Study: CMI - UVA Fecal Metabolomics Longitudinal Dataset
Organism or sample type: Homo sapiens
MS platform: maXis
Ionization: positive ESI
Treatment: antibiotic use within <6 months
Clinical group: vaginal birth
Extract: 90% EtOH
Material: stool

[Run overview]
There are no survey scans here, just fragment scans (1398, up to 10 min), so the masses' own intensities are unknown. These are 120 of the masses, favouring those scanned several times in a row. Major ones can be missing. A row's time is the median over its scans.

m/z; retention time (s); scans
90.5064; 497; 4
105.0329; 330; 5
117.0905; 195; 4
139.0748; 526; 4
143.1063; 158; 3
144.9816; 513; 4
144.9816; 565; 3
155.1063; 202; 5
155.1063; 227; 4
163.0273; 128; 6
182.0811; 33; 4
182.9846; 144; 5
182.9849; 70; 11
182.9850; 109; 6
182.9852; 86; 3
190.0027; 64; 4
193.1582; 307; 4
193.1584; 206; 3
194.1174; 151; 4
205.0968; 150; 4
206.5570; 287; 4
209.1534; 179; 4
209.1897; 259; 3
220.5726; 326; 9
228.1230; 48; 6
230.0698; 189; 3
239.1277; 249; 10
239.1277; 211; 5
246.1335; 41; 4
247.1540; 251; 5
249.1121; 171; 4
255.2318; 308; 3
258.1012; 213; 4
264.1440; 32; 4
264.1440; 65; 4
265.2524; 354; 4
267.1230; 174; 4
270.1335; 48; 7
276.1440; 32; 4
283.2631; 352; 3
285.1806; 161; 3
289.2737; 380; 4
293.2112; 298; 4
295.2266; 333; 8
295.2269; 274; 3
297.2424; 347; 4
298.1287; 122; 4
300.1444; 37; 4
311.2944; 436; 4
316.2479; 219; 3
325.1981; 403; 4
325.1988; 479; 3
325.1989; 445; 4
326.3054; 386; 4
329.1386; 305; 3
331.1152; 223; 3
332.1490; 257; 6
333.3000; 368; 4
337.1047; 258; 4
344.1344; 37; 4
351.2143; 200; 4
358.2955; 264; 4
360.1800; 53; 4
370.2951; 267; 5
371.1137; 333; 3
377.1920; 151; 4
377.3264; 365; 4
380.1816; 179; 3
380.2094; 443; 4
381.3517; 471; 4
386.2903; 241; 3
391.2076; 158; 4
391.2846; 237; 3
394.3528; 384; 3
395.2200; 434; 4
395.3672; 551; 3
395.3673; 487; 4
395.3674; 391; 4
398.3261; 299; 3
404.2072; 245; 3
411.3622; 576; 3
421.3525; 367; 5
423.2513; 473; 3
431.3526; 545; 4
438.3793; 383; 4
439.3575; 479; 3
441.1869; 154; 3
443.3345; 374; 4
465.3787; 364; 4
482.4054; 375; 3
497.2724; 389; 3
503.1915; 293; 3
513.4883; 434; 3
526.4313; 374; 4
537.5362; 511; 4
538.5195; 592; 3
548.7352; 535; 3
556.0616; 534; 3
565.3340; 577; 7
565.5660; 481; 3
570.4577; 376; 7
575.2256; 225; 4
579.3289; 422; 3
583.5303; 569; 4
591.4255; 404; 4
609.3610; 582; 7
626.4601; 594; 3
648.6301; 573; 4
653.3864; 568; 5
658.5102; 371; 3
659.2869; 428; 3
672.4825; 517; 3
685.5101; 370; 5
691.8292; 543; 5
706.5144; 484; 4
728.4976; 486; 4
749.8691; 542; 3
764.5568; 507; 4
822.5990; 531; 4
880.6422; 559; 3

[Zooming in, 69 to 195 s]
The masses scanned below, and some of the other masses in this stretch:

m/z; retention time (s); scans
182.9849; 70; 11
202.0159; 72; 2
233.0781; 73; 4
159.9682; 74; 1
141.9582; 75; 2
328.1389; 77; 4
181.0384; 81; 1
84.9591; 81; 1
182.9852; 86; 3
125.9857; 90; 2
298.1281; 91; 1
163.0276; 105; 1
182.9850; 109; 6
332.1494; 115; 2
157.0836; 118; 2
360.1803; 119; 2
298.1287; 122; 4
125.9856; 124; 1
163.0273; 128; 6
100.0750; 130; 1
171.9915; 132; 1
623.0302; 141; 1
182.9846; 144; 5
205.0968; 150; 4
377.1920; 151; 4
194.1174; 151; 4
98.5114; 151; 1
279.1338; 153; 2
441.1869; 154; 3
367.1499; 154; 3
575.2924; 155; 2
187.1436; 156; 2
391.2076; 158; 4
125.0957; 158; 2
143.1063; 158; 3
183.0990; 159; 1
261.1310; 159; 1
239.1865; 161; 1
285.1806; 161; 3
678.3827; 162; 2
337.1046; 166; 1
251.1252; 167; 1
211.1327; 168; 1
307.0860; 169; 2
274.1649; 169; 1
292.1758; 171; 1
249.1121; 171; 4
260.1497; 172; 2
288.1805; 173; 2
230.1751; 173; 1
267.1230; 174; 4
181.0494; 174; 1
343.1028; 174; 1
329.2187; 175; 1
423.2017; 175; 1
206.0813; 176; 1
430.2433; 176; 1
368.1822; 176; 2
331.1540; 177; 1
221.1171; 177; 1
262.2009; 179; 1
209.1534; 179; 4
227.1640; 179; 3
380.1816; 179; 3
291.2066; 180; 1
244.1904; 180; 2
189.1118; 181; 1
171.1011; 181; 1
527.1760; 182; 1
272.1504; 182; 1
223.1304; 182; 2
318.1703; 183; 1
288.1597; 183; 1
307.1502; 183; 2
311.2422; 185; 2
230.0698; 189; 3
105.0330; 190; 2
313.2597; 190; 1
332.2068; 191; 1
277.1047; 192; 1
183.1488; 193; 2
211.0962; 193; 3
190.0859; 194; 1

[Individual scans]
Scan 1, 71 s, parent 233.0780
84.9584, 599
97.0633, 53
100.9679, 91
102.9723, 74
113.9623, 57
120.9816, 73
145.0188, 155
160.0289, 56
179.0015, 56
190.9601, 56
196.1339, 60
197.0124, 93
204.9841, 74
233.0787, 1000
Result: The ion is C11H14NaO4+. Another ion of the same compound would help confirm this.

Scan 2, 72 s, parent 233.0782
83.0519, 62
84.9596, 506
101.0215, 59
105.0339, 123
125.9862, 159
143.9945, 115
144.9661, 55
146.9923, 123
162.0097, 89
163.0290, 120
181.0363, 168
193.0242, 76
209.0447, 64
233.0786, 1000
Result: The ion is C11H14NaO4+. Another ion of the same compound would help confirm this. Some main peaks are unassigned, so the spectrum may be mixed.

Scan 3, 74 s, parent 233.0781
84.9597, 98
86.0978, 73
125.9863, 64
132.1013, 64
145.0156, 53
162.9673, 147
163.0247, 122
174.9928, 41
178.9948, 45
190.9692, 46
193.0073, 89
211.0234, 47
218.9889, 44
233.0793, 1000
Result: No confident match or formula.

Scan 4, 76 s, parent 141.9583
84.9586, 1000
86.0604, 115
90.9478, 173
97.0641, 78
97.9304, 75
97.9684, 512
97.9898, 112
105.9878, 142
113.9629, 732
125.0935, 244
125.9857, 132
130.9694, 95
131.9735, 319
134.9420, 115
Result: Likely inorganic or metal-containing ion.

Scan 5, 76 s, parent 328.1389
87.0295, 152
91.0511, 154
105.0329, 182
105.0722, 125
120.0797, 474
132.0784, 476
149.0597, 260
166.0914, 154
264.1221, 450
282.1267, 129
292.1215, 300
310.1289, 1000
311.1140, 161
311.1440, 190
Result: Ion C15H22NO7+, likely [M+H]+ of C15H21NO7; structure open.

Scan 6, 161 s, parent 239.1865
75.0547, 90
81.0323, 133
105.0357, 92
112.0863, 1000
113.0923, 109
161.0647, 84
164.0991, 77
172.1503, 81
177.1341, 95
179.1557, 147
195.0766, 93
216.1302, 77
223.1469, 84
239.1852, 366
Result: Low-mass fragments fit 112.0863 C5H10N3+, 75.0547 C2H7N2O+.

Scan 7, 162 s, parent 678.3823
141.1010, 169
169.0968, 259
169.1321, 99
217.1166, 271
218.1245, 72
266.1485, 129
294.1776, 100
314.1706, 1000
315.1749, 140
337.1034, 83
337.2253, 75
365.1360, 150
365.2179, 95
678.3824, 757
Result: Ion C32H52N7O9+, likely [M+H]+ of C32H51N7O9; structure open. Likely class: Polypeptides.
Candidates for C32H51N7O9 [M+H]+, with the chance of each:
- CC(N)C(=O)N1CCCC1C(=O)N1CCCC1C(=O)NC(C(=O)N1CCCC1C(=O)N1CCCC1C(=O)NC(C(=O)O)C(C)O)C(C)C (in silico) 0.20
- not listed 0.80
Assigned peaks:
- 678.3824 precursor
- 365.2179 C18H29N4O4+
- 337.1034 C16H13N6O3+
- 266.1485 C13H20N3O3+
- 218.1245 C7H16N5O3+
- 169.1321 C9H17N2O+
- 169.0968 C8H13N2O2+
- 141.1010 C7H13N2O+

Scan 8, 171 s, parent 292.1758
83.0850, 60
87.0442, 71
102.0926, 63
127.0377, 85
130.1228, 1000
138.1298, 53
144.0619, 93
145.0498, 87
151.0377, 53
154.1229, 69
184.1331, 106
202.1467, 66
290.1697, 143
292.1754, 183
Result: Best ion formula, uncertain: C14H22N5O2+. This scan alone may not settle the call.
Assigned peaks:
- 292.1754 precursor
- 184.1331 C10H18NO2+
- 154.1229 C9H16NO+
- 145.0498 C7H5N4+
- 130.1228 C7H16NO+
- 87.0442 C4H7O2+
- 83.0850 C6H11+

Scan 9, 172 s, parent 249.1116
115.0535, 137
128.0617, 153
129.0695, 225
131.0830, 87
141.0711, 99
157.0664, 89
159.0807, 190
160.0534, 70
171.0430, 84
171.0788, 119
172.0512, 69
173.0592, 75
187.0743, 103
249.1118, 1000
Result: The ion is C14H17O4+.
Assigned peaks:
- 249.1118 precursor
- 187.0743 C12H11O2+ (C2H6O2 lost)
- 173.0592 C11H9O2+ (C3H8O2 lost)
- 172.0512 C11H8O2+•
- 171.0430 C11H7O2+
- 159.0807 C11H11O+ (C3H6O3 lost)
- 129.0695 C10H9+
- 128.0617 C10H8+•
- 115.0535 C9H7+

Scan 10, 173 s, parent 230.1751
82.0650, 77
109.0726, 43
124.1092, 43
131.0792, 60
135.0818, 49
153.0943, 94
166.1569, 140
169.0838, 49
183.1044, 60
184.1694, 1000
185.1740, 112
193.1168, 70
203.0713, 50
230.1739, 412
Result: Ion C12H24NO3+, likely [M+H]+ of C12H23NO3; structure open. Likely class: Carboxylic acids and derivatives.
Assigned peaks:
- 230.1739 precursor
- 184.1694 C11H22NO+ (CH2O2 lost)
- 82.0650 C5H8N+

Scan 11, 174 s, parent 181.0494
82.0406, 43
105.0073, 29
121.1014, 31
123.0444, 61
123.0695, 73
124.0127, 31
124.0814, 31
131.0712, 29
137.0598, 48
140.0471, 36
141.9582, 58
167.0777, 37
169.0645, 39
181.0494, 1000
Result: Best ion formula, uncertain: C9H9O4+.

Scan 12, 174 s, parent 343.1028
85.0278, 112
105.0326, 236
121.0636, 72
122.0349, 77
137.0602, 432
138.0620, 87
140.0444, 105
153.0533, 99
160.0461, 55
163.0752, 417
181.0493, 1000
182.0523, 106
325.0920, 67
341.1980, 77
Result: Tentatively COc1cc(C(=O)OCC2OC(O)C(O)C(O)C2O)cc(OC)c1O or a related isomer (C15H20O10, [M+H-H2O]+). This scan alone may not settle the call.
Candidates for C15H20O10 [M+H-H2O]+, with the chance of each:
- COc1cc(C(=O)OCC2OC(O)C(O)C(O)C2O)cc(OC)c1O 0.24
- Benzoic acid + 1O, 2MeO, O-Hex, COc1cc(C(=O)OC2OC(CO)C(O)C(O)C2O)cc(OC)c1O 0.07
- COc1cc(C(=O)OC2C(O)OC(CO)C(O)C2O)cc(OC)c1O 0.04
- COc1cc(C(=O)OC2C(O)C(O)OC(CO)C2O)cc(OC)c1O (in silico) 0.03
- not listed 0.62
Assigned peaks:
- 181.0493 C9H9O4+
- 163.0752 C10H11O2+
- 153.0533 C8H9O3+
- 137.0602 C8H9O2+
- 121.0636 C8H9O+
- 105.0326 C7H5O+
- 85.0278 C4H5O2+

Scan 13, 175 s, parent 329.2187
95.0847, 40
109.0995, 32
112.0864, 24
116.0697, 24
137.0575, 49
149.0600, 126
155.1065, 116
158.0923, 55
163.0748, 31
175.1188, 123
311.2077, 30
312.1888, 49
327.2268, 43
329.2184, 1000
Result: Ion C15H29N4O4+, likely [M+H]+ of C15H28N4O4; structure open. Likely class: Carboxylic acids and derivatives.
Assigned peaks:
- 329.2184 precursor
- 311.2077 C15H27N4O3+ (H2O lost)
- 175.1188 C6H15N4O2+
- 163.0748 C10H11O2+
- 158.0923 C6H12N3O2+
- 155.1065 C9H15O2+
- 149.0600 C9H9O2+
- 137.0575 C6H7N3O+•
- 116.0697 C5H10NO2+
- 112.0864 C5H10N3+
- 95.0847 C7H11+

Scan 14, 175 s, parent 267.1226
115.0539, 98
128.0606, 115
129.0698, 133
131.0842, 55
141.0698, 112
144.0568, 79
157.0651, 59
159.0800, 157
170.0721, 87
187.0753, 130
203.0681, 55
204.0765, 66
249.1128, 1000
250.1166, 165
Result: Ion C14H19O5+, likely [M+H]+ of C14H18O5; structure open.

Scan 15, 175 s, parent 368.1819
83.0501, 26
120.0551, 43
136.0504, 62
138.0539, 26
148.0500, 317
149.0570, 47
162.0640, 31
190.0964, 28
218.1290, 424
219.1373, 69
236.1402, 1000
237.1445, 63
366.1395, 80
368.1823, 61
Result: Ion C17H26N3O6+, likely [M+H]+ of C17H25N3O6; structure open. Likely class: Pyrimidine nucleosides.
Candidates for C17H25N3O6 [M+H]+, with the chance of each:
- CCCCCC(O)c1cnc2ccn(C3OC(CO)C(O)C3O)c(=O)n12 (in silico) 0.15
- not listed 0.85
Assigned peaks:
- 368.1823 precursor
- 236.1402 C14H20O3+•
- 219.1373 C14H19O2+
- 148.0500 C7H6N3O+
- 136.0504 C6H6N3O+
- 120.0551 C6H6N3+

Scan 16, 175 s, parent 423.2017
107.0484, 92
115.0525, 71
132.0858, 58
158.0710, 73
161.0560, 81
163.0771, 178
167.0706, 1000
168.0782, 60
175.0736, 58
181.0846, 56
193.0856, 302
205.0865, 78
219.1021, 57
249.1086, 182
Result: Tentatively 5,5'-Dimethoxysecoisolariciresinol, COc1cc(CC(CO)C(CO)Cc2cc(OC)c(O)c(OC)c2)cc(OC)c1O (C22H30O8, [M+H]+). Likely class: Dibenzylbutane lignans. This scan alone may not settle the call.
Candidates for C22H30O8 [M+H]+, with the chance of each:
- 5,5'-Dimethoxysecoisolariciresinol, COc1cc(CC(CO)C(CO)Cc2cc(OC)c(O)c(OC)c2)cc(OC)c1O 0.51
- not listed 0.49
Assigned peaks:
- 193.0856 C11H13O3+
- 181.0846 C10H13O3+
- 167.0706 C9H11O3+
- 107.0484 C7H7O+

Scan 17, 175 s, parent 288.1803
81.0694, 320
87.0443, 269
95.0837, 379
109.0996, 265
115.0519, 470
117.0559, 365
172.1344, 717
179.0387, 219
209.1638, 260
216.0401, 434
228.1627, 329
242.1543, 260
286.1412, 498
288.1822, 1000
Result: Low-mass fragments fit 87.0443 C4H7O2+, 81.0694 C6H9+.

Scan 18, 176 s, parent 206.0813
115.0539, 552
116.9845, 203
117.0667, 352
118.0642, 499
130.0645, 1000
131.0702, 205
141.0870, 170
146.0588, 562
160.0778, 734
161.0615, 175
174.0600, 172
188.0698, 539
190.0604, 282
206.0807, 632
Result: [M+H]+ of C11H11NO3, probably Indolelactic acid, O=C(O)C(O)Cc1c[nH]c2ccccc12. This scan alone may not settle the call.
Candidates for C11H11NO3 [M+H]+, with the chance of each:
- Indolelactic acid, O=C(O)C(O)Cc1c[nH]c2ccccc12 0.73
- 2-hydroxy-3-(1H-indol-6-yl)propanoic acid, O=C(O)C(O)Cc1ccc2cc[nH]c2c1 0.03
- not listed 0.24
Assigned peaks:
- 206.0807 precursor
- 188.0698 C11H10NO2+ (H2O lost)
- 146.0588 C9H8NO+ (C2H4O2 lost)
- 130.0645 C9H8N+ indolylmethyl (quinolinium)
- 118.0642 C8H8N+ (piece *c1c[nH]c2ccccc12)
- 115.0539 C9H7+ (C2H5NO3 lost)

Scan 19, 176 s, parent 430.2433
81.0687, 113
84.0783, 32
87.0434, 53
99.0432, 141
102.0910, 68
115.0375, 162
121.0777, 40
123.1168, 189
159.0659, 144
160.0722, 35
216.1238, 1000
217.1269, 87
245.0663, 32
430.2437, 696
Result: Best ion formula, uncertain: C21H36NO8+. The call may need more than this one scan.

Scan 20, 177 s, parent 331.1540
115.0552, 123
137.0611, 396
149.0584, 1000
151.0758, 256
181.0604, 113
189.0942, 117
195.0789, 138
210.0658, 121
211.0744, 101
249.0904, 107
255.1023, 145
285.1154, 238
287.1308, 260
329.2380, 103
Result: The ion is C19H23O5+.

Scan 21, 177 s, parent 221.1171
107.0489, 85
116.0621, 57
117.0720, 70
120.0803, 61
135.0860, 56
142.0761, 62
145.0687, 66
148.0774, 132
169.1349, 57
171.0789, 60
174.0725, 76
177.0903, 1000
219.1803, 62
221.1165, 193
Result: The ion is C13H17O3+.
Assigned peaks:
- 221.1165 precursor
- 177.0903 C11H13O2+ (C2H4O lost)
- 171.0789 C12H11O+
- 107.0489 C7H7O+

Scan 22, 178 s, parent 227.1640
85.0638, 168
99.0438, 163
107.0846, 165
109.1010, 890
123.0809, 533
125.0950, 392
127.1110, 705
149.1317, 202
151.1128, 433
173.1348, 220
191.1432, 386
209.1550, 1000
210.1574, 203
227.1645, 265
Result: Ion C13H23O3+, likely [M+H]+ of C13H22O3; structure open.
Candidates for C13H22O3 [M+H]+, with the chance of each:
- 6,6-dimethyl-2,5,10-undecanetrione, CC(=O)CCCC(C)(C)C(=O)CCC(C)=O 0.19
- not listed 0.81
Assigned peaks:
- 227.1645 precursor
- 191.1432 C13H19O+ (2 H2O lost)
- 149.1317 C11H17+ (C2H6O3 lost)
- 127.1110 C8H15O+
- 125.0950 C8H13O+
- 123.0809 C8H11O+
- 109.1010 C8H13+
- 107.0846 C8H11+
- 99.0438 C5H7O2+
- 85.0638 C5H9O+

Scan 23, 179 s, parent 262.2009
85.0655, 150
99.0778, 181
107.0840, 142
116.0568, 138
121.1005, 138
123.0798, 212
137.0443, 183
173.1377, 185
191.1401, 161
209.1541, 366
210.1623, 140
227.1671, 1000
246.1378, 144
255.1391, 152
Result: Best ion formula, uncertain: C13H28NO4+. This scan alone may not settle the call.

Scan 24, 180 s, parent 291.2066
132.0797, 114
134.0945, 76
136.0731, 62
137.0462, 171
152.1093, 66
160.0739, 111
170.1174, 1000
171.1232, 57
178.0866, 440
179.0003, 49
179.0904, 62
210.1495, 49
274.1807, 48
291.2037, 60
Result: Ion C17H27N2O2+, likely [M+H]+ of C17H26N2O2; structure open. This scan alone may not settle the call.
Candidates for C17H26N2O2 [M+H]+, with the chance of each:
- CN(CCC1CNCCC1CC(=O)O)Cc1ccccc1 0.11
- not listed 0.89
Assigned peaks:
- 291.2037 precursor
- 178.0866 C10H12NO2+
- 170.1174 C9H16NO2+
- 137.0462 C7H7NO2+•
- 132.0797 C9H10N+

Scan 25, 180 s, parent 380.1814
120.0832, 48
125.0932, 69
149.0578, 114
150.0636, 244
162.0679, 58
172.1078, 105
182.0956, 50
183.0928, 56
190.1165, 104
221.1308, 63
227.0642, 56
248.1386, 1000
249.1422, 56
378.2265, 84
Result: Best ion formula, uncertain: C18H26N3O6+.
Assigned peaks:
- 248.1386 C13H18N3O2+
- 221.1308 C17H17+
- 182.0956 C13H12N+
- 172.1078 C7H14N3O2+
- 149.0578 C7H7N3O+•

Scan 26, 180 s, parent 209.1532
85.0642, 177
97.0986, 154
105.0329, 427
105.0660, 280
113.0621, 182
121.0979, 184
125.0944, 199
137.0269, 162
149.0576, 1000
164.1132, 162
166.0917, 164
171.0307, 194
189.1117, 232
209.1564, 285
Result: Appears at about the same time as scan 22, and together they fit one molecule, C13H22O3, as [M+H]+ there and [M+H-H2O]+ here. So this ion is probably C13H21O2+.

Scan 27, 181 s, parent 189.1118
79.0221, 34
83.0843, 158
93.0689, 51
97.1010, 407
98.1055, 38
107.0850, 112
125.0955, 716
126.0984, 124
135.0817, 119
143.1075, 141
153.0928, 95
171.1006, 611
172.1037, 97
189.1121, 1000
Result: [M+H]+ of Azelaic acid (C9H16O4); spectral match. O=C(O)CCCCCCCC(=O)O. (Lipids and lipid-like molecules / Fatty Acyls).
Assigned peaks:
- 189.1121 precursor
- 171.1006 C9H15O3+ (H2O lost)
- 125.0955 C8H13O+ (CH2O2 + H2O lost)
- 107.0850 C8H11+
- 97.1010 C7H13+ (C2H4O4 lost)
- 83.0843 C6H11+

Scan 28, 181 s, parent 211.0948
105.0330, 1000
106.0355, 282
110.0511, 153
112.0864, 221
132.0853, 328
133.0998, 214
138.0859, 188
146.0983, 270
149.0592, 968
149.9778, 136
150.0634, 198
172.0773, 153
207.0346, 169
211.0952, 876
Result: Low-mass fragments fit 112.0864 C5H10N3+.

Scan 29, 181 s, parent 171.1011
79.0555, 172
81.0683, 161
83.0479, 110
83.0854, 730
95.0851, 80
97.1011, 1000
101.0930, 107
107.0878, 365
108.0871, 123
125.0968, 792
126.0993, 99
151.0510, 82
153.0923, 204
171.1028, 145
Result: Appears at about the same time as scan 27, and the two masses fit one molecule, C9H16O4, as [M+H]+ there and [M+H-H2O]+ here. So this ion is probably C9H15O3+.

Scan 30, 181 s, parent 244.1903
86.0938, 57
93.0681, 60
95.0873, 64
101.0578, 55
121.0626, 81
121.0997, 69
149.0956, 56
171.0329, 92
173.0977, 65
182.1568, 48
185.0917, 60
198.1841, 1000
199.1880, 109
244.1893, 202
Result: Ion C13H26NO3+, likely [M+H]+ of C13H25NO3; structure open.
Assigned peaks:
- 244.1893 precursor
- 198.1841 C12H24NO+ (CH2O2 lost)
- 149.0956 C10H13O+

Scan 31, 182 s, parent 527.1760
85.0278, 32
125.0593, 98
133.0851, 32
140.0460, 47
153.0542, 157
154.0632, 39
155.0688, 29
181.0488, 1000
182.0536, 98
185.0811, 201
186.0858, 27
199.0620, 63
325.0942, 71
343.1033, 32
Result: Tentatively COc1cc(C(=O)OCC2OC(Oc3cc(OC)c(OC)c(OC)c3)C(O)C(O)C2O)cc(OC)c1O or a related isomer (C24H30O13, [M+H]+). Likely class: Tannins.
Candidates for C24H30O13 [M+H]+, with the chance of each:
- COc1cc(C(=O)OCC2OC(Oc3cc(OC)c(OC)c(OC)c3)C(O)C(O)C2O)cc(OC)c1O 0.12
- COc1cc(OC)c(OC2OC(COC(=O)c3cc(OC)c(O)c(OC)c3)C(O)C(O)C2O)c(OC)c1 (in silico) 0.04
- not listed 0.84
Assigned peaks:
- 185.0811 C9H13O4+
- 181.0488 C9H9O4+
- 153.0542 C8H9O3+
- 125.0593 C7H9O2+

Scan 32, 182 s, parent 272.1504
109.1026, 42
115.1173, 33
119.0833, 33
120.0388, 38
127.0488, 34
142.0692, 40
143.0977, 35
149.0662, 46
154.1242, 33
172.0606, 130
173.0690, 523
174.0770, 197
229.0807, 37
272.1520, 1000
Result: Formula candidates: C14H18N5O+ 0.35. Low-mass fragments fit 174.0770 C8H8N5+.

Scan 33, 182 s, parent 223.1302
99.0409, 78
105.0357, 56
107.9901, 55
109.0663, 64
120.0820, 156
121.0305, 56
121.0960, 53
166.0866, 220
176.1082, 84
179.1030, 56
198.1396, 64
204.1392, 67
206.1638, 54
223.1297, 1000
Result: No annotation.

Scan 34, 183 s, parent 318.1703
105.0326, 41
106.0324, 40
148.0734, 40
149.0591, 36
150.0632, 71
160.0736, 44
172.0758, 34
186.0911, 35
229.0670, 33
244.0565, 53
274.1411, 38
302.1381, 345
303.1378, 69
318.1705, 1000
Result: Best ion formula, uncertain: C18H24NO4+. This scan alone may not settle the call.
Assigned peaks:
- 318.1705 precursor
- 302.1381 C17H20NO4+ (CH4 lost)
- 186.0911 C12H12NO+
- 172.0758 C11H10NO+
- 149.0591 C9H9O2+
- 105.0326 C7H5O+

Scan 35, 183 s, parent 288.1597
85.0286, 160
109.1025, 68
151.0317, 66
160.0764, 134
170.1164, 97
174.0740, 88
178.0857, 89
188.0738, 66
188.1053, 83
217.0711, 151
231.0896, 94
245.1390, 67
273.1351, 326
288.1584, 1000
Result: The ion is C17H22NO3+.

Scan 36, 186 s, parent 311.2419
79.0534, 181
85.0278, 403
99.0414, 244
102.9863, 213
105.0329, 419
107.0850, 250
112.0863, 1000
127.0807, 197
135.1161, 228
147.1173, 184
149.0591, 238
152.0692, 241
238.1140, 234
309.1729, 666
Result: Low-mass fragments fit 112.0863 C5H10N3+, 107.0850 C8H11+, 85.0278 C4H5O2+, 79.0534 C6H7+.

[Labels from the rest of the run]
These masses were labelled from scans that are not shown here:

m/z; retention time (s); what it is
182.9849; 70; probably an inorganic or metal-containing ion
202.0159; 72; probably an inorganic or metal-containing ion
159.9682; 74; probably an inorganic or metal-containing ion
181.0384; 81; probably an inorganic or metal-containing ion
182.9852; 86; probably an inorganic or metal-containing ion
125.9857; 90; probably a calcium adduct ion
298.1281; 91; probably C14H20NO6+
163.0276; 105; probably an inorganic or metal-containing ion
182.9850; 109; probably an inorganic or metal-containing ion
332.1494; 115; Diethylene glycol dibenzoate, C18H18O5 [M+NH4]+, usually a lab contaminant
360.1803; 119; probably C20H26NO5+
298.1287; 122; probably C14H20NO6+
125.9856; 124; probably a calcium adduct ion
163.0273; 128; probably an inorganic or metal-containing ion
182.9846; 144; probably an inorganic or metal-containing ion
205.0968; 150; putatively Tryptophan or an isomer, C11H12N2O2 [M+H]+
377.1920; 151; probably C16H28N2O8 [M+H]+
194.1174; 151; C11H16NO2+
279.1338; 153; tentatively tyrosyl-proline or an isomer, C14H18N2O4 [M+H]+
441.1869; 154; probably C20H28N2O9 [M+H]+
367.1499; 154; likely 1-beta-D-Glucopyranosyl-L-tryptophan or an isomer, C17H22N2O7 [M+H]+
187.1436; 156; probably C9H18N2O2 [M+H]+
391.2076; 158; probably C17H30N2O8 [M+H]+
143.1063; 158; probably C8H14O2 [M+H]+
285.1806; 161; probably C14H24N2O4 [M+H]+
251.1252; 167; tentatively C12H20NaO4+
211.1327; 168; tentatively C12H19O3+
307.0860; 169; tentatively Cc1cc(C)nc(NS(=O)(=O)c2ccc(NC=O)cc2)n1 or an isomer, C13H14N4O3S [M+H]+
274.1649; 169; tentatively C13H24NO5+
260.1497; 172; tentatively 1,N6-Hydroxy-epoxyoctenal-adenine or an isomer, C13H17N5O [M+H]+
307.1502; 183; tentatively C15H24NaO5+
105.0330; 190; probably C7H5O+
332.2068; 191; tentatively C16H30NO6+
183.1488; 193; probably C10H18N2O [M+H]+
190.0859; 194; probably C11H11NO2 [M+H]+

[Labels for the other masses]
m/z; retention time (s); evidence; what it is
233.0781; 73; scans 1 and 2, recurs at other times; probably C11H14NaO4+ (perhaps background, or a peak's tail)
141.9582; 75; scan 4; probably an inorganic or metal-containing ion
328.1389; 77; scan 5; probably C15H21NO7 [M+H]+
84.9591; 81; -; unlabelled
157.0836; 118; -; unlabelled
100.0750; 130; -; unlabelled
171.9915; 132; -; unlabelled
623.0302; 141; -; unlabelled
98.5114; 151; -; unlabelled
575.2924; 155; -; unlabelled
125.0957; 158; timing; probably [M+H-H2O]+ of the molecule that gives 143.1063 (C8H14O2)
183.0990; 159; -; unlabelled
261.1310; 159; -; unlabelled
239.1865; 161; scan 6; unlabelled
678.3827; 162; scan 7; probably C32H51N7O9 [M+H]+
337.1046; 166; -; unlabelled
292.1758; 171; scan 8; tentatively C14H22N5O2+
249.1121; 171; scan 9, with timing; probably [M+H-H2O]+ of the molecule that gives 267.1230 (C14H18O5)
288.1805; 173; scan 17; unlabelled
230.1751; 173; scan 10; probably C12H23NO3 [M+H]+
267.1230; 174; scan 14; probably C14H18O5 [M+H]+
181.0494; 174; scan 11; tentatively C9H9O4+
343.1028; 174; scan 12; tentatively COc1cc(C(=O)OCC2OC(O)C(O)C(O)C2O)cc(OC)c1O or an isomer, C15H20O10 [M+H-H2O]+
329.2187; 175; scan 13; probably C15H28N4O4 [M+H]+
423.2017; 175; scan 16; tentatively 5,5'-Dimethoxysecoisolariciresinol, C22H30O8 [M+H]+
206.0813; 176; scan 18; likely Indolelactic acid, C11H11NO3 [M+H]+
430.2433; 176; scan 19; tentatively C21H36NO8+
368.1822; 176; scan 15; probably C17H25N3O6 [M+H]+
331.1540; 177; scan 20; probably C19H23O5+
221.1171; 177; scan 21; C13H17O3+
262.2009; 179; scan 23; tentatively C13H28NO4+
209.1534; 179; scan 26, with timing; probably [M+H-H2O]+ of the molecule that gives 227.1640 (C13H22O3)
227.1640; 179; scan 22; probably C13H22O3 [M+H]+
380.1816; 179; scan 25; tentatively C18H26N3O6+
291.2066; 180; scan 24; probably C17H26N2O2 [M+H]+
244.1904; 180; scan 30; probably C13H25NO3 [M+H]+
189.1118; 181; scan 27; putatively Azelaic acid, C9H16O4 [M+H]+
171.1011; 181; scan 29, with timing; probably [M+H-H2O]+ of the molecule that gives 189.1118 (putatively Azelaic acid)
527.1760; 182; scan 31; tentatively COc1cc(C(=O)OCC2OC(Oc3cc(OC)c(OC)c(OC)c3)C(O)C(O)C2O)cc(OC)c1O or an isomer, C24H30O13 [M+H]+
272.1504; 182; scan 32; unlabelled
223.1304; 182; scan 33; unlabelled
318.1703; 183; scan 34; tentatively C18H24NO4+
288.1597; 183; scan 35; probably C17H22NO3+
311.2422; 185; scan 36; unlabelled
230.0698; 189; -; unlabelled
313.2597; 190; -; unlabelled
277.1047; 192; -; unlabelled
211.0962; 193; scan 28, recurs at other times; unlabelled (perhaps background, or a peak's tail)

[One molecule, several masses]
- At 158 s, 2 masses probably come from one molecule, C8H14O2: 143.1063 [M+H]+ and 125.0957 [M+H-H2O]+.
- At 174 s, 2 masses probably come from one molecule, C14H18O5: 267.1230 [M+H]+ and 249.1121 [M+H-H2O]+.
- At 179 s, 2 masses probably come from one molecule, C13H22O3: 227.1640 [M+H]+ and 209.1534 [M+H-H2O]+.
- At 181 s, 2 masses probably come from one molecule, putatively Azelaic acid (C9H16O4): 189.1118 [M+H]+ and 171.1011 [M+H-H2O]+.